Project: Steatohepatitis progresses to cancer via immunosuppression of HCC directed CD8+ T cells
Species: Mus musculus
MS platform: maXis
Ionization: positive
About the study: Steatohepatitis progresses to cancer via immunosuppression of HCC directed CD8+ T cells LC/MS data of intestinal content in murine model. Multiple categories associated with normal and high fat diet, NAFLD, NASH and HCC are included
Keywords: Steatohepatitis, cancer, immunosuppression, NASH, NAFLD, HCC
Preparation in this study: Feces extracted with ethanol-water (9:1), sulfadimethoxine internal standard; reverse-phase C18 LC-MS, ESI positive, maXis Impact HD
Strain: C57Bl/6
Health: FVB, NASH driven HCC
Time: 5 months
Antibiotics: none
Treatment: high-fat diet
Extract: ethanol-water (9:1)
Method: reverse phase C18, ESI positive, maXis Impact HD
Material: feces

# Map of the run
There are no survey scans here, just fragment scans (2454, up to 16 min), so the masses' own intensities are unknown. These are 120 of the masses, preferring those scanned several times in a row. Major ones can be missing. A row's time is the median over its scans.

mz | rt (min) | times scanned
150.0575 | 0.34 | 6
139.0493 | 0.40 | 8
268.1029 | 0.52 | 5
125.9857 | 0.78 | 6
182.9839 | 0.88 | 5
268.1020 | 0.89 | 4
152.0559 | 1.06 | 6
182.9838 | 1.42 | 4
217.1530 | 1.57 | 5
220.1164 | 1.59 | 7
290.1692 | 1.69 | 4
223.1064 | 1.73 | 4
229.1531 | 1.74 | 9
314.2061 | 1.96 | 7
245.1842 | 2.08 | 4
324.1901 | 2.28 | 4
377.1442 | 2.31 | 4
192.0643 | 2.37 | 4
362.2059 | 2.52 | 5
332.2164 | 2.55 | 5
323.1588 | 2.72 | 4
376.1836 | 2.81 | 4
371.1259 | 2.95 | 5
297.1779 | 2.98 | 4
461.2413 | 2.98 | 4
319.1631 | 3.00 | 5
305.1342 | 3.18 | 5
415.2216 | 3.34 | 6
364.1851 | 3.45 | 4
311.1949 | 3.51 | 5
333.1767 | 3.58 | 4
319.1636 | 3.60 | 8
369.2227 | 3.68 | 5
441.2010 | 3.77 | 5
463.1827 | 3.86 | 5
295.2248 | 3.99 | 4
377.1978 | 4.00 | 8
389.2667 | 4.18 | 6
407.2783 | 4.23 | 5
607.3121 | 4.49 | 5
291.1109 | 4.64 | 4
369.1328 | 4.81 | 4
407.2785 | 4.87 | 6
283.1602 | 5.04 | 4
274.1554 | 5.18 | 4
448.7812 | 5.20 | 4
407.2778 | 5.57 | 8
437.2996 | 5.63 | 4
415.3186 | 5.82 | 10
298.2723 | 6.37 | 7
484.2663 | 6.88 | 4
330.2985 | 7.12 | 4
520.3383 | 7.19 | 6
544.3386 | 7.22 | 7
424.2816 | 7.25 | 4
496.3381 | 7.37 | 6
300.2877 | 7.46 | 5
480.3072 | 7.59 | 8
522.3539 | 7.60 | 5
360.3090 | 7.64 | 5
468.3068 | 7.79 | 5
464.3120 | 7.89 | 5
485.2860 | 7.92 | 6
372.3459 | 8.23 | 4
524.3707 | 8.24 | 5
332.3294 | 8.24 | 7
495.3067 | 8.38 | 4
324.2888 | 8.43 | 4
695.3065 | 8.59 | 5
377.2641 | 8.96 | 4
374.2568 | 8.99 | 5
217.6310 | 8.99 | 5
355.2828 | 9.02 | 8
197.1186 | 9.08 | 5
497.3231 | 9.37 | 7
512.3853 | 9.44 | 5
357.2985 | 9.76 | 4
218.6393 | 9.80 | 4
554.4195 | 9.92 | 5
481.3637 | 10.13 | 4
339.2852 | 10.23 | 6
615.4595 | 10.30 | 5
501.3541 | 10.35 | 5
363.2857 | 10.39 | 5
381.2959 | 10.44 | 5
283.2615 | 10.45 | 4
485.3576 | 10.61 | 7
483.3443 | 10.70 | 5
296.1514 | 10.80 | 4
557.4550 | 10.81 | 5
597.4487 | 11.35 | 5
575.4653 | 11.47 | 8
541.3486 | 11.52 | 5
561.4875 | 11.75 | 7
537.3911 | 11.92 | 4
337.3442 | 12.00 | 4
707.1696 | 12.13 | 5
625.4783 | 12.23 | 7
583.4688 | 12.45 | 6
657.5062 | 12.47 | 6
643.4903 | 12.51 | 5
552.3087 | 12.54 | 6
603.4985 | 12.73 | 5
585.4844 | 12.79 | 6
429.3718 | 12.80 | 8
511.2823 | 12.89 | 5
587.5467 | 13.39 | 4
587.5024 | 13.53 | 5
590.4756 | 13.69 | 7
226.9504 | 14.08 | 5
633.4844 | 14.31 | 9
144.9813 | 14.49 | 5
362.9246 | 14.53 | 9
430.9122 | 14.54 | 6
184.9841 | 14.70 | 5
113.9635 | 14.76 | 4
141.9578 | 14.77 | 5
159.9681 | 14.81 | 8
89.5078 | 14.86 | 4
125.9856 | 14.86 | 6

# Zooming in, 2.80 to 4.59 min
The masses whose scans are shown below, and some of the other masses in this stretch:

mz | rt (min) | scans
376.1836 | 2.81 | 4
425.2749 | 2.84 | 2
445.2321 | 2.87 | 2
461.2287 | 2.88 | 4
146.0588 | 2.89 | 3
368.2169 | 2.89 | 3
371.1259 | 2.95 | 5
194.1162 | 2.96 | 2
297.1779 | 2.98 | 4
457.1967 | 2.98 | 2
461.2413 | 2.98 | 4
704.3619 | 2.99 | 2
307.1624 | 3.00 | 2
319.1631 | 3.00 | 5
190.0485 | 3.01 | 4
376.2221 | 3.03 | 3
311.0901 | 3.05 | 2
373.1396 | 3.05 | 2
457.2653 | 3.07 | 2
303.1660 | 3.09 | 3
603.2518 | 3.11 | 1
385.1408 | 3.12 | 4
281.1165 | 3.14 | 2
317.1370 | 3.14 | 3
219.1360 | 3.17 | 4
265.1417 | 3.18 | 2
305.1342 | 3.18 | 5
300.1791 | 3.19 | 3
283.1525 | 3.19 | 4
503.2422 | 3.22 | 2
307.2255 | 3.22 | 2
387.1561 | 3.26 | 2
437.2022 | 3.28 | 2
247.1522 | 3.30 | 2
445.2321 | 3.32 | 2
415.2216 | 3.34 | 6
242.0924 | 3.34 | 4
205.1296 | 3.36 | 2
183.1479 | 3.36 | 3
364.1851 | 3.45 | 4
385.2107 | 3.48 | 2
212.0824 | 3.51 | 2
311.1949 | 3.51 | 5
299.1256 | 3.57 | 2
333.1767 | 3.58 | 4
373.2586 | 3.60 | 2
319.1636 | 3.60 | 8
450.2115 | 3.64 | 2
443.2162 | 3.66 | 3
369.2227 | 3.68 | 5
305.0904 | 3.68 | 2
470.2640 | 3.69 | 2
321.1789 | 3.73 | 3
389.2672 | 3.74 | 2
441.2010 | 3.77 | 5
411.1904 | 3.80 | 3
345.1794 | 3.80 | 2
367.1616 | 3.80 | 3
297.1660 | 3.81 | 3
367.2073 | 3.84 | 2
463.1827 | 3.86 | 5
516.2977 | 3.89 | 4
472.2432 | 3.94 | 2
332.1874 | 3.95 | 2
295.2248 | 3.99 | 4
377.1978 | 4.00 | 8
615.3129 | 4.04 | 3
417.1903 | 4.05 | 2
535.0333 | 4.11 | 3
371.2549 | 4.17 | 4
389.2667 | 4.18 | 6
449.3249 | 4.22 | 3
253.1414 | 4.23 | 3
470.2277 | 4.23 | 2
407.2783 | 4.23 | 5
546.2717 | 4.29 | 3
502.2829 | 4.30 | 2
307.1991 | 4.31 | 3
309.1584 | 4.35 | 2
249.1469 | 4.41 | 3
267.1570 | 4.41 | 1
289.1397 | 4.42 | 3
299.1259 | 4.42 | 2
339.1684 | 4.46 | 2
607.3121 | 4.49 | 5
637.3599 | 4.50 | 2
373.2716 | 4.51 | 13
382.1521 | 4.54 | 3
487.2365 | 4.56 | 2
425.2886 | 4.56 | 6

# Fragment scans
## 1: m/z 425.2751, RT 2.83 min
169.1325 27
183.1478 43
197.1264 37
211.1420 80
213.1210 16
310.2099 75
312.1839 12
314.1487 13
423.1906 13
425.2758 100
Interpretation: Ion formula probably C21H37N4O5+. (p = 0.58).
Peaks:
- m/z 425.2758 C21H37N4O5+ (precursor)
- m/z 310.2099 C16H28N3O3+ loss of C5H9NO2
- m/z 213.1210 C10H17N2O3+
- m/z 211.1420 C11H19N2O2+
- m/z 197.1264 C10H17N2O2+
- m/z 183.1478 C10H19N2O+
- m/z 169.1325 C9H17N2O+

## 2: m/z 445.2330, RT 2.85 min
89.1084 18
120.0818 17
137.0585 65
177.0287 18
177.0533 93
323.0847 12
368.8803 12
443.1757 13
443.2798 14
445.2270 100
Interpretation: Formula candidates: C24H33N2O6+, score 0.36. Small ions: 89.1084 C4H13N2+.

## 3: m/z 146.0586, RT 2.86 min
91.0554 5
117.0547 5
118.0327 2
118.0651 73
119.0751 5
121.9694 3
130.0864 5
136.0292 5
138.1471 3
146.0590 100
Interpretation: The ion is C9H8NO+. A better scan would help confirm this. (p = 0.96).
Peaks:
- m/z 146.0590 C9H8NO+ (precursor)
- m/z 118.0651 C8H8N+ loss of CO
- m/z 91.0554 C7H7+ loss of C2HNO

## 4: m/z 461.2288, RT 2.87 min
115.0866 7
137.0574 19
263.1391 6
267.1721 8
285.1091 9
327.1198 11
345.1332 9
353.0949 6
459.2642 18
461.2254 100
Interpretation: Small ions: 115.0866 C5H11N2O+.

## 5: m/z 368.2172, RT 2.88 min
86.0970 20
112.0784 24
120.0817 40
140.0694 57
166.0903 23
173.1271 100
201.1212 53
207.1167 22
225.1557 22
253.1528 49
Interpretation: Ion formula probably C18H30N3O5+. (p = 0.63).
Peaks:
- m/z 253.1528 C13H21N2O3+ loss of C5H9NO2
- m/z 207.1167 C16H15+
- m/z 201.1212 C9H17N2O3+ loss of C9H13NO2
- m/z 173.1271 C8H17N2O2+ loss of C10H13NO3
- m/z 140.0694 C7H10NO2+
- m/z 120.0817 C8H10N+
- m/z 86.0970 C5H12N+

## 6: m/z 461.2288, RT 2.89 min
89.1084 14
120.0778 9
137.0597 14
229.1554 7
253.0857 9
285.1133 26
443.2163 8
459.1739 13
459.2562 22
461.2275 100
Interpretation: Losses from the precursor: H2O to 443.2163. Small ions: 89.1084 C4H13N2+.

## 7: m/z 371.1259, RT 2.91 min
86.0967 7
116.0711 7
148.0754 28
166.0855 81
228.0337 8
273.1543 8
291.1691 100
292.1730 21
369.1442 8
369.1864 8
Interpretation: Losses from the precursor: SO3 to 291.1691. Small ions: 116.0711 C5H10NO2+, 86.0967 C5H12N+.

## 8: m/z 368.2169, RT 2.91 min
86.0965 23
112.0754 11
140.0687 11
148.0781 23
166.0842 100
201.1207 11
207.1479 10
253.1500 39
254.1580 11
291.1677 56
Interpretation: Ion formula probably C18H30N3O5+. A better scan would help confirm this. (p = 0.74).
Peaks:
- m/z 291.1677 C16H23N2O3+ loss of C2H7NO2
- m/z 207.1479 C12H19N2O+ loss of C6H11NO4
- m/z 201.1207 C9H17N2O3+ loss of C9H13NO2
- m/z 166.0842 C9H12NO2+
- m/z 140.0687 C7H10NO2+
- m/z 112.0754 C6H10NO+
- m/z 86.0965 C5H12N+

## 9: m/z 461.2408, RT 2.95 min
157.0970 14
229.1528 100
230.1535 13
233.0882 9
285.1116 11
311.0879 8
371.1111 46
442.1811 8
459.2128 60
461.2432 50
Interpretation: C20H37N4O6S+; most likely C20H36N4O6S as [M+H]+. No structure assigned. (p = 0.91). Likely class: Carboxylic acids and derivatives. A better scan would help confirm this.
Peaks:
- m/z 461.2432 C20H37N4O6S+ (precursor)
- m/z 233.0882 C7H13N4O5+
- m/z 229.1528 C11H21N2O3+
- m/z 157.0970 C7H13N2O2+
Possible structures for C20H36N4O6S [M+H]+ (probability):
- CCC(C)C(NC(=O)C1CCCN1C(=O)C(CCSC)NC(=O)C(N)C(C)O)C(=O)O (in silico): 11%
- CSCCC(NC(=O)C(N)C(C)O)C(=O)N1CCCC1C(=O)NC(CC(C)C)C(=O)O (in silico): 5%
- none of these: 84%

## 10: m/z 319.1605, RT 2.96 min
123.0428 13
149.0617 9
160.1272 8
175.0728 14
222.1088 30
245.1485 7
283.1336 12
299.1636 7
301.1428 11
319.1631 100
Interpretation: Ion formula probably C15H24N2NaO4+. A better scan would help confirm this.

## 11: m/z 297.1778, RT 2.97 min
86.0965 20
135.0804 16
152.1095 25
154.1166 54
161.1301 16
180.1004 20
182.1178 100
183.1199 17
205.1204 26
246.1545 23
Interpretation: Ion formula probably C15H25N2O4+. A better scan would help confirm this. (p = 0.78).
Peaks:
- m/z 205.1204 C13H17O2+ loss of C2H8N2O2
- m/z 182.1178 C10H16NO2+ loss of C5H9NO2
- m/z 180.1004 C10H14NO2+ loss of C5H11NO2
- m/z 161.1301 C12H17+ loss of C3H8N2O4
- m/z 135.0804 C9H11O+ loss of C6H14N2O3
- m/z 86.0965 C5H12N+

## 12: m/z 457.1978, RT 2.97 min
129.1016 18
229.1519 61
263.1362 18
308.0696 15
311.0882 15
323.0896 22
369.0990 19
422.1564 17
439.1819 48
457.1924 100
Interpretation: Ion formula probably C24H29N2O7+. This ion alone may not settle the call. (p = 0.65).
Peaks:
- m/z 457.1924 C24H29N2O7+ (precursor)
- m/z 439.1819 C24H27N2O6+ loss of H2O
- m/z 422.1564 C24H24NO6+ loss of H2O + NH3
- m/z 369.0990 C20H17O7+ loss of C4H12N2
- m/z 323.0896 C19H15O5+ loss of C5H14N2O2
- m/z 263.1362 C14H19N2O3+ loss of C10H10O4
- m/z 229.1519 C11H21N2O3+
- m/z 129.1016 C6H13N2O+

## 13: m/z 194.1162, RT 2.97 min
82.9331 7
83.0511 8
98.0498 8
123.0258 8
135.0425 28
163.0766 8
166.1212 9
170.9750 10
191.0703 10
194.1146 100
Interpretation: Ion formula probably C11H16NO2+.

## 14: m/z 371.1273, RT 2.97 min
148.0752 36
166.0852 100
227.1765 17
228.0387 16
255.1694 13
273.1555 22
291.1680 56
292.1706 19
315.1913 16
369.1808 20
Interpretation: Losses from the precursor: SO3 to 291.1680.

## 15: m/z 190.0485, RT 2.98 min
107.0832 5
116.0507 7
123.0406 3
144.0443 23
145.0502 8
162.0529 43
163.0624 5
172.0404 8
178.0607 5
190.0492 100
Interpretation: [M+H]+ of C10H7NO3, probably Kynurenic acid, O=C(O)c1cc(=O)c2ccccc2[nH]1. (p = 0.76). Likely class: Quinolines and derivatives.
Peaks:
- m/z 190.0492 C10H8NO3+ (precursor)
- m/z 172.0404 C10H6NO2+ loss of H2O
- m/z 162.0529 C9H8NO2+ loss of CO
- m/z 144.0443 C9H6NO+ loss of CH2O2
- m/z 116.0507 C8H6N+ loss of C2H2O3
Possible structures for C10H7NO3 [M+H]+ (probability):
- Kynurenic acid, O=C(O)c1cc(=O)c2ccccc2[nH]1: 76%
- 8-hydroxy-2-quinolinecarboxylic acid, O=C(O)c1ccc2cccc(O)c2n1: 5%
- none of these: 19%

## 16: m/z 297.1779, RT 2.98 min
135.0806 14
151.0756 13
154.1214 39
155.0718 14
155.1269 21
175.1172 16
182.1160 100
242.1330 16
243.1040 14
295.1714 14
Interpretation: C15H25N2O4+; most likely C15H24N2O4 as [M+H]+. No structure assigned. A better scan would help confirm this. (p = 0.72).
Peaks:
- m/z 182.1160 C10H16NO2+ loss of C5H9NO2
- m/z 154.1214 C9H16NO+ loss of C6H9NO3
- m/z 151.0756 C9H11O2+ loss of C6H14N2O2
- m/z 135.0806 C9H11O+ loss of C6H14N2O3

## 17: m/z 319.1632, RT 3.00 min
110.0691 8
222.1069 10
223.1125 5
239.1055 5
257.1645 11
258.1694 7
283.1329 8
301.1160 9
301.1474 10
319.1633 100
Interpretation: Ion formula probably C17H23N2O4+. A better scan would help confirm this.

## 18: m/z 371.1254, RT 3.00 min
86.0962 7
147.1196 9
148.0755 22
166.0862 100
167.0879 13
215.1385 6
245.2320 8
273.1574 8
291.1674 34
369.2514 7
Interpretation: Formula candidates: C16H23N2O6S+, score 0.09. Losses from the precursor: SO3 to 291.1674. Small ions: 86.0962 C5H12N+.

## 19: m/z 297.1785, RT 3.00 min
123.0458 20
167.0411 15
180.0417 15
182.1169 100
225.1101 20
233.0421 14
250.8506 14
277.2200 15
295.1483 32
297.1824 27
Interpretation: The ion is C15H25N2O4+. A better scan would help confirm this.

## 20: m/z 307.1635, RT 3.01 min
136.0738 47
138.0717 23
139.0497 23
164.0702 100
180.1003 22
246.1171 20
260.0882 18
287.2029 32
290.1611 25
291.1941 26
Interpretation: Ion formula probably C16H23N2O4+. A better scan would help confirm this. (p = 0.84).
Peaks:
- m/z 180.1003 C10H14NO2+ loss of C6H9NO2
- m/z 164.0702 C9H10NO2+ loss of C7H13NO2
- m/z 139.0497 C6H7N2O2+ loss of C10H16O2
- m/z 136.0738 C8H10NO+ loss of C8H13NO3

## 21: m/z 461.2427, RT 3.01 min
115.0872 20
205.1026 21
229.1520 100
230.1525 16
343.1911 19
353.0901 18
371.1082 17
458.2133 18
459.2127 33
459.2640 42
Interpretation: C20H37N4O6S+; most likely C20H36N4O6S as [M+H]+. No structure assigned. (p = 0.87). Likely class: Carboxylic acids and derivatives. A better scan would help confirm this.
Peaks:
- m/z 229.1520 C11H21N2O3+
- m/z 205.1026 C13H17S+
- m/z 115.0872 C5H11N2O+

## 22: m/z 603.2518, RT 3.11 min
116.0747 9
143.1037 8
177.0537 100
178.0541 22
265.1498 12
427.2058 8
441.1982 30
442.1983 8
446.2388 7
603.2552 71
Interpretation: C30H39N2O11+; most likely C30H38N2O11 as [M+H]+. No structure assigned. A better scan would help confirm this. (p = 0.88).
Peaks:
- m/z 603.2552 C30H39N2O11+ (precursor)
- m/z 442.1983 C28H28NO4+
- m/z 441.1982 C24H29N2O6+ loss of C6H10O5
- m/z 177.0537 C10H9O3+
Possible structures for C30H38N2O11 [M+H]+ (probability):
- COc1cc(C=CC(=O)NCCCCNC(=O)C=Cc2ccc(OC3OC(CO)C(O)C(O)C3O)c(OC)c2)ccc1O (in silico): 13%
- none of these: 87%

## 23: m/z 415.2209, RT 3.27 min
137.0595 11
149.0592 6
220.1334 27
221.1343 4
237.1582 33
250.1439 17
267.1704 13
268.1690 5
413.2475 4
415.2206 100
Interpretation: C23H31N2O5+; most likely C23H30N2O5 as [M+H]+. No structure assigned. (p = 0.94). Likely class: Phenols.
Peaks:
- m/z 415.2206 C23H31N2O5+ (precursor)
- m/z 268.1690 C18H22NO+ loss of C5H9NO4
- m/z 250.1439 C14H20NO3+ loss of C9H11NO2
- m/z 237.1582 C13H21N2O2+ loss of C10H10O3
- m/z 220.1334 C13H18NO2+ loss of C10H13NO3
- m/z 149.0592 C9H9O2+
- m/z 137.0595 C8H9O2+
Possible structures for C23H30N2O5 [M+H]+ (probability):
- COc1cc(CCC(=O)NCCCCNC(=O)CCc2ccc(O)cc2)ccc1O (in silico): 19%
- none of these: 81%

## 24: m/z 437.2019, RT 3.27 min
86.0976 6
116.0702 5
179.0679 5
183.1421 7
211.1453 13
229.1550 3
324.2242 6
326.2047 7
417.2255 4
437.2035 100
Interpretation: Comes out with scan 23, and the two masses fit one molecule, C23H30N2O5, as [M+H]+ there and [M+Na]+ here. So this ion is probably C23H30N2NaO5+.
Peaks:
- m/z 437.2035 C23H30N2NaO5+ (precursor)
- m/z 116.0702 C5H10NO2+
- m/z 86.0976 C5H12N+

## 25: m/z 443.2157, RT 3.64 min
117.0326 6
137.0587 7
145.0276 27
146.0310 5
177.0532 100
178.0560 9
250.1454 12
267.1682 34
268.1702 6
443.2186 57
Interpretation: The ion is C24H31N2O6+. (p = 0.95). Likely class: Cinnamic acids and derivatives.
Peaks:
- m/z 267.1682 C14H23N2O3+ loss of C10H8O3
- m/z 177.0532 C10H9O3+
- m/z 145.0276 C9H5O2+
- m/z 137.0587 C8H9O2+
- m/z 117.0326 C8H5O+

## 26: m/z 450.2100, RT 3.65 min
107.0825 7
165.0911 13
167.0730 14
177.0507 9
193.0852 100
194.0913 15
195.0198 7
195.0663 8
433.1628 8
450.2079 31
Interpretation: Ion formula probably C23H32NO8+. (p = 0.83).
Peaks:
- m/z 450.2079 C23H32NO8+ (precursor)
- m/z 193.0852 C11H13O3+
- m/z 165.0911 C10H13O2+

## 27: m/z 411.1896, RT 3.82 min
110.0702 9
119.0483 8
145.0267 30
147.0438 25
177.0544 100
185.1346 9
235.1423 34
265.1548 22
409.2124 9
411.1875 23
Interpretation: C23H27N2O5+; most likely C23H26N2O5 as [M+H]+. No structure assigned. (p = 0.97). Likely class: Cinnamic acids and derivatives.
Peaks:
- m/z 411.1875 C23H27N2O5+ (precursor)
- m/z 235.1423 C13H19N2O2+ loss of C10H8O3
- m/z 177.0544 C10H9O3+
- m/z 147.0438 C9H7O2+
- m/z 145.0267 C9H5O2+
- m/z 119.0483 C8H7O+
Possible structures for C23H26N2O5 [M+H]+ (probability):
- COc1cc(C=CC(=O)NCCCCNC(=O)C=Cc2ccc(O)cc2)ccc1O: 38%
- COc1ccc(C=CC(=O)NCCCCNC(=O)C=Cc2cccc(O)c2)cc1O: 8%
- Coumaroyl feruloylputrescine, COc1cc(C=CC(=O)N(CCCCN)C(=O)C=Cc2ccc(O)cc2)ccc1O: 5%
- none of these: 49%

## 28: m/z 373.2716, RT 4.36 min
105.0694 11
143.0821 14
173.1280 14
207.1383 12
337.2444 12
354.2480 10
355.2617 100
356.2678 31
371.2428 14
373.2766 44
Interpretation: The ion is C24H37O3+. (p = 0.99).
Peaks:
- m/z 355.2617 C24H35O2+ loss of H2O
- m/z 207.1383 C13H19O2+ loss of C11H18O
- m/z 105.0694 C8H9+

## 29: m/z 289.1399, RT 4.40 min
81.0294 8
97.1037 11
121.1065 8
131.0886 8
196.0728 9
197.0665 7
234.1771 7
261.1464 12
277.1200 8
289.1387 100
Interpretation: Ion formula probably C15H22NaO4+. A better scan would help confirm this.

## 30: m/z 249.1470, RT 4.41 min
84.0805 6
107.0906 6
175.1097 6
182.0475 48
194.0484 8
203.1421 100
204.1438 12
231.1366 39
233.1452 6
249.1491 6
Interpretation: The ion is C15H21O3+. A better scan would help confirm this. (p = 0.96).
Peaks:
- m/z 249.1491 C15H21O3+ (precursor)
- m/z 231.1366 C15H19O2+ loss of H2O
- m/z 203.1421 C14H19O+ loss of CH2O2
- m/z 175.1097 C12H15O+ loss of C3H6O2

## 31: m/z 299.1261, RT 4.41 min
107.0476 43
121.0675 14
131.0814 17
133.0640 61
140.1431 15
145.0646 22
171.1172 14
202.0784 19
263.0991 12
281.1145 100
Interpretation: Tentatively Enterolactone, O=C1OCC(Cc2cccc(O)c2)C1Cc1cccc(O)c1 or a related isomer (C18H18O4, [M+H]+). (p = 0.56).
Peaks:
- m/z 281.1145 C18H17O3+ loss of H2O
- m/z 171.1172 C13H15+ loss of C5H4O4
- m/z 145.0646 C10H9O+ loss of C8H10O3
- m/z 133.0640 C9H9O+ loss of C9H10O3
- m/z 107.0476 C7H7O+ loss of C11H12O3
Possible structures for C18H18O4 [M+H]+ (probability):
- Enterolactone, O=C1OCC(Cc2cccc(O)c2)C1Cc1cccc(O)c1: 35%
- none of these: 65%

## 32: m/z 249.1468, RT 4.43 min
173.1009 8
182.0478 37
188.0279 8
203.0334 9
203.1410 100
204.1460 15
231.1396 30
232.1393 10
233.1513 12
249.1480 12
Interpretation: Ion formula probably C15H21O3+. (p = 0.89).
Peaks:
- m/z 249.1480 C15H21O3+ (precursor)
- m/z 203.1410 C14H19O+ loss of CH2O2

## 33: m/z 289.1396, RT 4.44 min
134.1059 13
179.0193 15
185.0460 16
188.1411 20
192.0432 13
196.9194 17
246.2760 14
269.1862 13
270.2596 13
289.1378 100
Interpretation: Ion formula probably C15H22NaO4+. A better scan would help confirm this.

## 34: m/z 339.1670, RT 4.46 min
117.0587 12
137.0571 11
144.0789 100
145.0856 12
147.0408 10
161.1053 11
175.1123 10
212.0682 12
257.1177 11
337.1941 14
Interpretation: No annotation.

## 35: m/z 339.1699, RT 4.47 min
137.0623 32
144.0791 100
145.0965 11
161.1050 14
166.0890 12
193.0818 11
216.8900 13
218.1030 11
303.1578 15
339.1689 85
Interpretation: Ion formula probably C20H23N2O3+. (p = 0.59).
Peaks:
- m/z 339.1689 C20H23N2O3+ (precursor)
- m/z 161.1050 C10H13N2+ loss of C10H10O3
- m/z 145.0965 C6H13N2O2+ loss of C14H10O
- m/z 144.0791 C10H10N+ loss of C10H13NO3

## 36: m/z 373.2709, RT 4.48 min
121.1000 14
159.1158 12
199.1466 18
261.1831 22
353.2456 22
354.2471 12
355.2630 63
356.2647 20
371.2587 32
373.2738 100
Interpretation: Ion formula probably C24H37O3+.

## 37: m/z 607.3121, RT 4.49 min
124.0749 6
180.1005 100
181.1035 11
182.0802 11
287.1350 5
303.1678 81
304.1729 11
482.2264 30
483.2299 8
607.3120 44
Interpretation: C33H43N4O7+; most likely C33H42N4O7 as [M+H]+. No structure assigned. (p = 0.87). Likely class: Tetrapyrroles and derivatives.
Peaks:
- m/z 607.3120 C33H43N4O7+ (precursor)
- m/z 182.0802 C9H12NO3+
- m/z 180.1005 C10H14NO2+
- m/z 124.0749 C7H10NO+

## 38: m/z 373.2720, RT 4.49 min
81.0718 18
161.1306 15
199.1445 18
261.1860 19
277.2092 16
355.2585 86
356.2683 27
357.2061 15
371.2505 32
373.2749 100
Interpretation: Ion formula probably C24H37O3+.

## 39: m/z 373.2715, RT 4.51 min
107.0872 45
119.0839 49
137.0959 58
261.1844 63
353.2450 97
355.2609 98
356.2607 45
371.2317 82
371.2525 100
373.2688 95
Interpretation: Formula candidates: C19H37N2O5+, score 0.13. Losses from the precursor: H2O to 355.2609.

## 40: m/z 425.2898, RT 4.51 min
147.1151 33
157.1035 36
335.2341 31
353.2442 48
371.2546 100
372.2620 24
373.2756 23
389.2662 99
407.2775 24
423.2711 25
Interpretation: C24H41O6+; most likely C24H40O6 as [M+H]+. No structure assigned. (p = 0.75). Likely class: Steroids and steroid derivatives.
Peaks:
- m/z 407.2775 C24H39O5+ loss of H2O
- m/z 389.2662 C24H37O4+ loss of 2 H2O
- m/z 371.2546 C24H35O3+ loss of 3 H2O
- m/z 353.2442 C24H33O2+
- m/z 335.2341 C24H31O+
- m/z 147.1151 C11H15+
Possible structures for C24H40O6 [M+H]+ (probability):
- CC(CCC(=O)O)C1CCC2C3C(O)C(O)C4CC(O)CCC4(C)C3CC(O)C12C: 11%
- none of these: 89%

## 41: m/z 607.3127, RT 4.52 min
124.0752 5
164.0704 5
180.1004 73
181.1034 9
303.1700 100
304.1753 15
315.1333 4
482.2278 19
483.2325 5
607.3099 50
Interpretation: C33H43N4O7+; most likely C33H42N4O7 as [M+H]+. No structure assigned. (p = 0.87). Likely class: Tetrapyrroles and derivatives.
Peaks:
- m/z 607.3099 C33H43N4O7+ (precursor)
- m/z 180.1004 C10H14NO2+
- m/z 164.0704 C9H10NO2+
- m/z 124.0752 C7H10NO+

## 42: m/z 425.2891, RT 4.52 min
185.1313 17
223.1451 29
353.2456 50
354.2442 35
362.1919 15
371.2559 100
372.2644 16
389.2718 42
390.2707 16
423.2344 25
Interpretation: Formula candidates: C25H37N4O2+, score 0.25. Losses from the precursor: 3 H2O to 371.2559.

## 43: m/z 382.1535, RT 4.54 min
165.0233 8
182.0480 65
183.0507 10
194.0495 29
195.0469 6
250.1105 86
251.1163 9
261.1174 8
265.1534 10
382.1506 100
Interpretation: C16H24N5O4S+; most likely C16H23N5O4S as [M+H]+. No structure assigned. (p = 0.75). Likely class: Purine nucleosides.
Peaks:
- m/z 382.1506 C16H24N5O4S+ (precursor)
- m/z 265.1534 C14H21N2O3+ loss of C2H3N3OS
- m/z 261.1174 C13H17N4S+ loss of C3H7NO4
- m/z 250.1105 C11H16N5S+ loss of C5H8O4
- m/z 195.0469 C10H11O2S+ loss of C6H13N5O2
- m/z 194.0495 C7H8N5S+ loss of C9H16O4
Possible structures for C16H23N5O4S [M+H]+ (probability):
- CSc1nc(NCC=C(C)C)c2ncn(C3OC(CO)C(O)C3O)c2n1: 43%
- C=C(C)CCNc1nc(SC)nc2c1ncn2C1OC(CO)C(O)C1O: 10%
- CSc1nc2c(NCC=C(C)C)ncnc2n1C1OC(CO)C(O)C1O: 3%
- none of these: 44%

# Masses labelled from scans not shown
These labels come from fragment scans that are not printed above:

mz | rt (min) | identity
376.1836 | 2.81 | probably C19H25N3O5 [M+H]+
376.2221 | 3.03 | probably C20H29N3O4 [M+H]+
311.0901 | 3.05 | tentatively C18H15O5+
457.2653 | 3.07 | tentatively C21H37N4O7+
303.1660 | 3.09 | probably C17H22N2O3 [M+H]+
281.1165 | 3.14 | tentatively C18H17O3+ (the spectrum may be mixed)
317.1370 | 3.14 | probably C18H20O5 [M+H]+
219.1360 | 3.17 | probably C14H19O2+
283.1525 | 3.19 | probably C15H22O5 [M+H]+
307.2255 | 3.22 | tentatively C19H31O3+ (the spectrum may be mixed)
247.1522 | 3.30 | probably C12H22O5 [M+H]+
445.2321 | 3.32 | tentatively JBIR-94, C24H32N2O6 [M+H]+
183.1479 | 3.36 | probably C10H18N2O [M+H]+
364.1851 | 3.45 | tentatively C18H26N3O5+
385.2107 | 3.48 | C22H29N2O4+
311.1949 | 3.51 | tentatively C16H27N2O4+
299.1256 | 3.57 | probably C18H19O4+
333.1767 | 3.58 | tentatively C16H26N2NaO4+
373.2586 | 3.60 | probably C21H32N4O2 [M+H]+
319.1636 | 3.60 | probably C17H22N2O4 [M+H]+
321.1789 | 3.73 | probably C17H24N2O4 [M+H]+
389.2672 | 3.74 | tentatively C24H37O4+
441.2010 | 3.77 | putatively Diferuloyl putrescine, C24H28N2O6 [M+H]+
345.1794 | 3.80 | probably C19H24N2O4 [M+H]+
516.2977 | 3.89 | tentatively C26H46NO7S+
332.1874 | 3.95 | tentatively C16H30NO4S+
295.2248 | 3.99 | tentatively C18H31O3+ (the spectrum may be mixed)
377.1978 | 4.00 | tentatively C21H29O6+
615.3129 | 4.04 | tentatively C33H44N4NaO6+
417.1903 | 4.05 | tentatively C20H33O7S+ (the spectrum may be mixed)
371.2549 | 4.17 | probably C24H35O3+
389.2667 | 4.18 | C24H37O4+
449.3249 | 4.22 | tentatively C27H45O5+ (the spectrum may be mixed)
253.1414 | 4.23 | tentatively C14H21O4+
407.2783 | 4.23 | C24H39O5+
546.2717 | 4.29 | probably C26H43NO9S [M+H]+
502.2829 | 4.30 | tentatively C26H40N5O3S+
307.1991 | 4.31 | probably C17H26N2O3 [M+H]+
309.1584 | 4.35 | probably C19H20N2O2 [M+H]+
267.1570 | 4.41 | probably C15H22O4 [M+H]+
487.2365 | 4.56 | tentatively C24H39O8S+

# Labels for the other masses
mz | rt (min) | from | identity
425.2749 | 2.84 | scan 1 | tentatively C21H37N4O5+
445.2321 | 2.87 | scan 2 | not assigned
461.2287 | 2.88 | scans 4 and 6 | not assigned
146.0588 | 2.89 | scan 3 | probably C9H8NO+
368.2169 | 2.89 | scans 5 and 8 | tentatively C18H30N3O5+
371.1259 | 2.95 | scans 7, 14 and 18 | not assigned
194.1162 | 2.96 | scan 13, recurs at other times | tentatively C11H16NO2+ (perhaps background, or a peak's tail)
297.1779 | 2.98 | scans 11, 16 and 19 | probably C15H24N2O4 [M+H]+
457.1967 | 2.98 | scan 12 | tentatively C24H29N2O7+
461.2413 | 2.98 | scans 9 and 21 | probably C20H36N4O6S [M+H]+
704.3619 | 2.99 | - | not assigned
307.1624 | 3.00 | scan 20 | tentatively C16H23N2O4+
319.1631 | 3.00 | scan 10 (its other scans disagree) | tentatively C15H24N2NaO4+
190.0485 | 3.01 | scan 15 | likely Kynurenic acid, C10H7NO3 [M+H]+
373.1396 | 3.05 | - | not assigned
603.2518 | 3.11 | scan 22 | probably C30H38N2O11 [M+H]+
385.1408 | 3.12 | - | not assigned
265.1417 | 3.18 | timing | probably [M+H-H2O]+ of the molecule that gives 283.1525 (C15H22O5)
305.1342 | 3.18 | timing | probably [M+Na]+ of the molecule that gives 283.1525 (C15H22O5)
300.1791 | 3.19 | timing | probably [M+NH4]+ of the molecule that gives 283.1525 (C15H22O5)
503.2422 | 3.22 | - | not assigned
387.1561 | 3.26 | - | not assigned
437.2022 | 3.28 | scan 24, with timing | probably [M+Na]+ of the molecule that gives 415.2216 (C23H30N2O5)
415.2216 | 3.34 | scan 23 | probably C23H30N2O5 [M+H]+
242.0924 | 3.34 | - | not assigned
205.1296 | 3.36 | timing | probably [M+Na]+ of the molecule that gives 183.1479 (C10H18N2O)
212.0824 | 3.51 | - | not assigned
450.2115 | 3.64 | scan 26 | tentatively C23H32NO8+
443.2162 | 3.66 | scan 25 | C24H31N2O6+
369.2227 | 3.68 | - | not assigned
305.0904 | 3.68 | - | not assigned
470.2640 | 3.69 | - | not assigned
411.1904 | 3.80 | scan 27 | probably C23H26N2O5 [M+H]+
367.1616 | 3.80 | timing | probably [M+Na]+ of the molecule that gives 345.1794 (C19H24N2O4)
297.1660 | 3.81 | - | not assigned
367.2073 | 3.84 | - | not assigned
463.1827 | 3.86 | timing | probably [M+Na]+ of the molecule that gives 441.2010 (putatively Diferuloyl putrescine)
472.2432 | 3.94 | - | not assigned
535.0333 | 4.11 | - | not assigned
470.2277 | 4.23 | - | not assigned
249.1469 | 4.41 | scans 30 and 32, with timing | probably [M+H-H2O]+ of the molecule that gives 267.1570 (C15H22O4)
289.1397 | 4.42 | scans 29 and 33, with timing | probably [M+Na]+ of the molecule that gives 267.1570 (C15H22O4)
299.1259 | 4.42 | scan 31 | tentatively Enterolactone or an isomer, C18H18O4 [M+H]+
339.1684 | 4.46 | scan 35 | tentatively C20H23N2O3+
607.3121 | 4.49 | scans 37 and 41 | probably C33H42N4O7 [M+H]+
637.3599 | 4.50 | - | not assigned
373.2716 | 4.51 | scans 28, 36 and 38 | C24H37O3+
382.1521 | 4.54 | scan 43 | probably C16H23N5O4S [M+H]+
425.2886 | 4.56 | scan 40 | probably C24H40O6 [M+H]+

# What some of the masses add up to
- At 3.19 min, 4 masses probably come from one molecule, C15H22O5: 283.1525 [M+H]+, 305.1342 [M+Na]+, 300.1791 [M+NH4]+ and 265.1417 [M+H-H2O]+.
- At 3.34 min, 2 masses probably come from one molecule, C23H30N2O5: 415.2216 [M+H]+ and 437.2022 [M+Na]+.
- At 3.36 min, 2 masses probably come from one molecule, C10H18N2O: 183.1479 [M+H]+ and 205.1296 [M+Na]+.
- At 3.77 min, 2 masses probably come from one molecule, putatively Diferuloyl putrescine (C24H28N2O6): 441.2010 [M+H]+ and 463.1827 [M+Na]+.
- At 3.80 min, 2 masses probably come from one molecule, C19H24N2O4: 345.1794 [M+H]+ and 367.1616 [M+Na]+.
- At 4.41 min, 3 masses probably come from one molecule, C15H22O4: 267.1570 [M+H]+, 289.1397 [M+Na]+ and 249.1469 [M+H-H2O]+.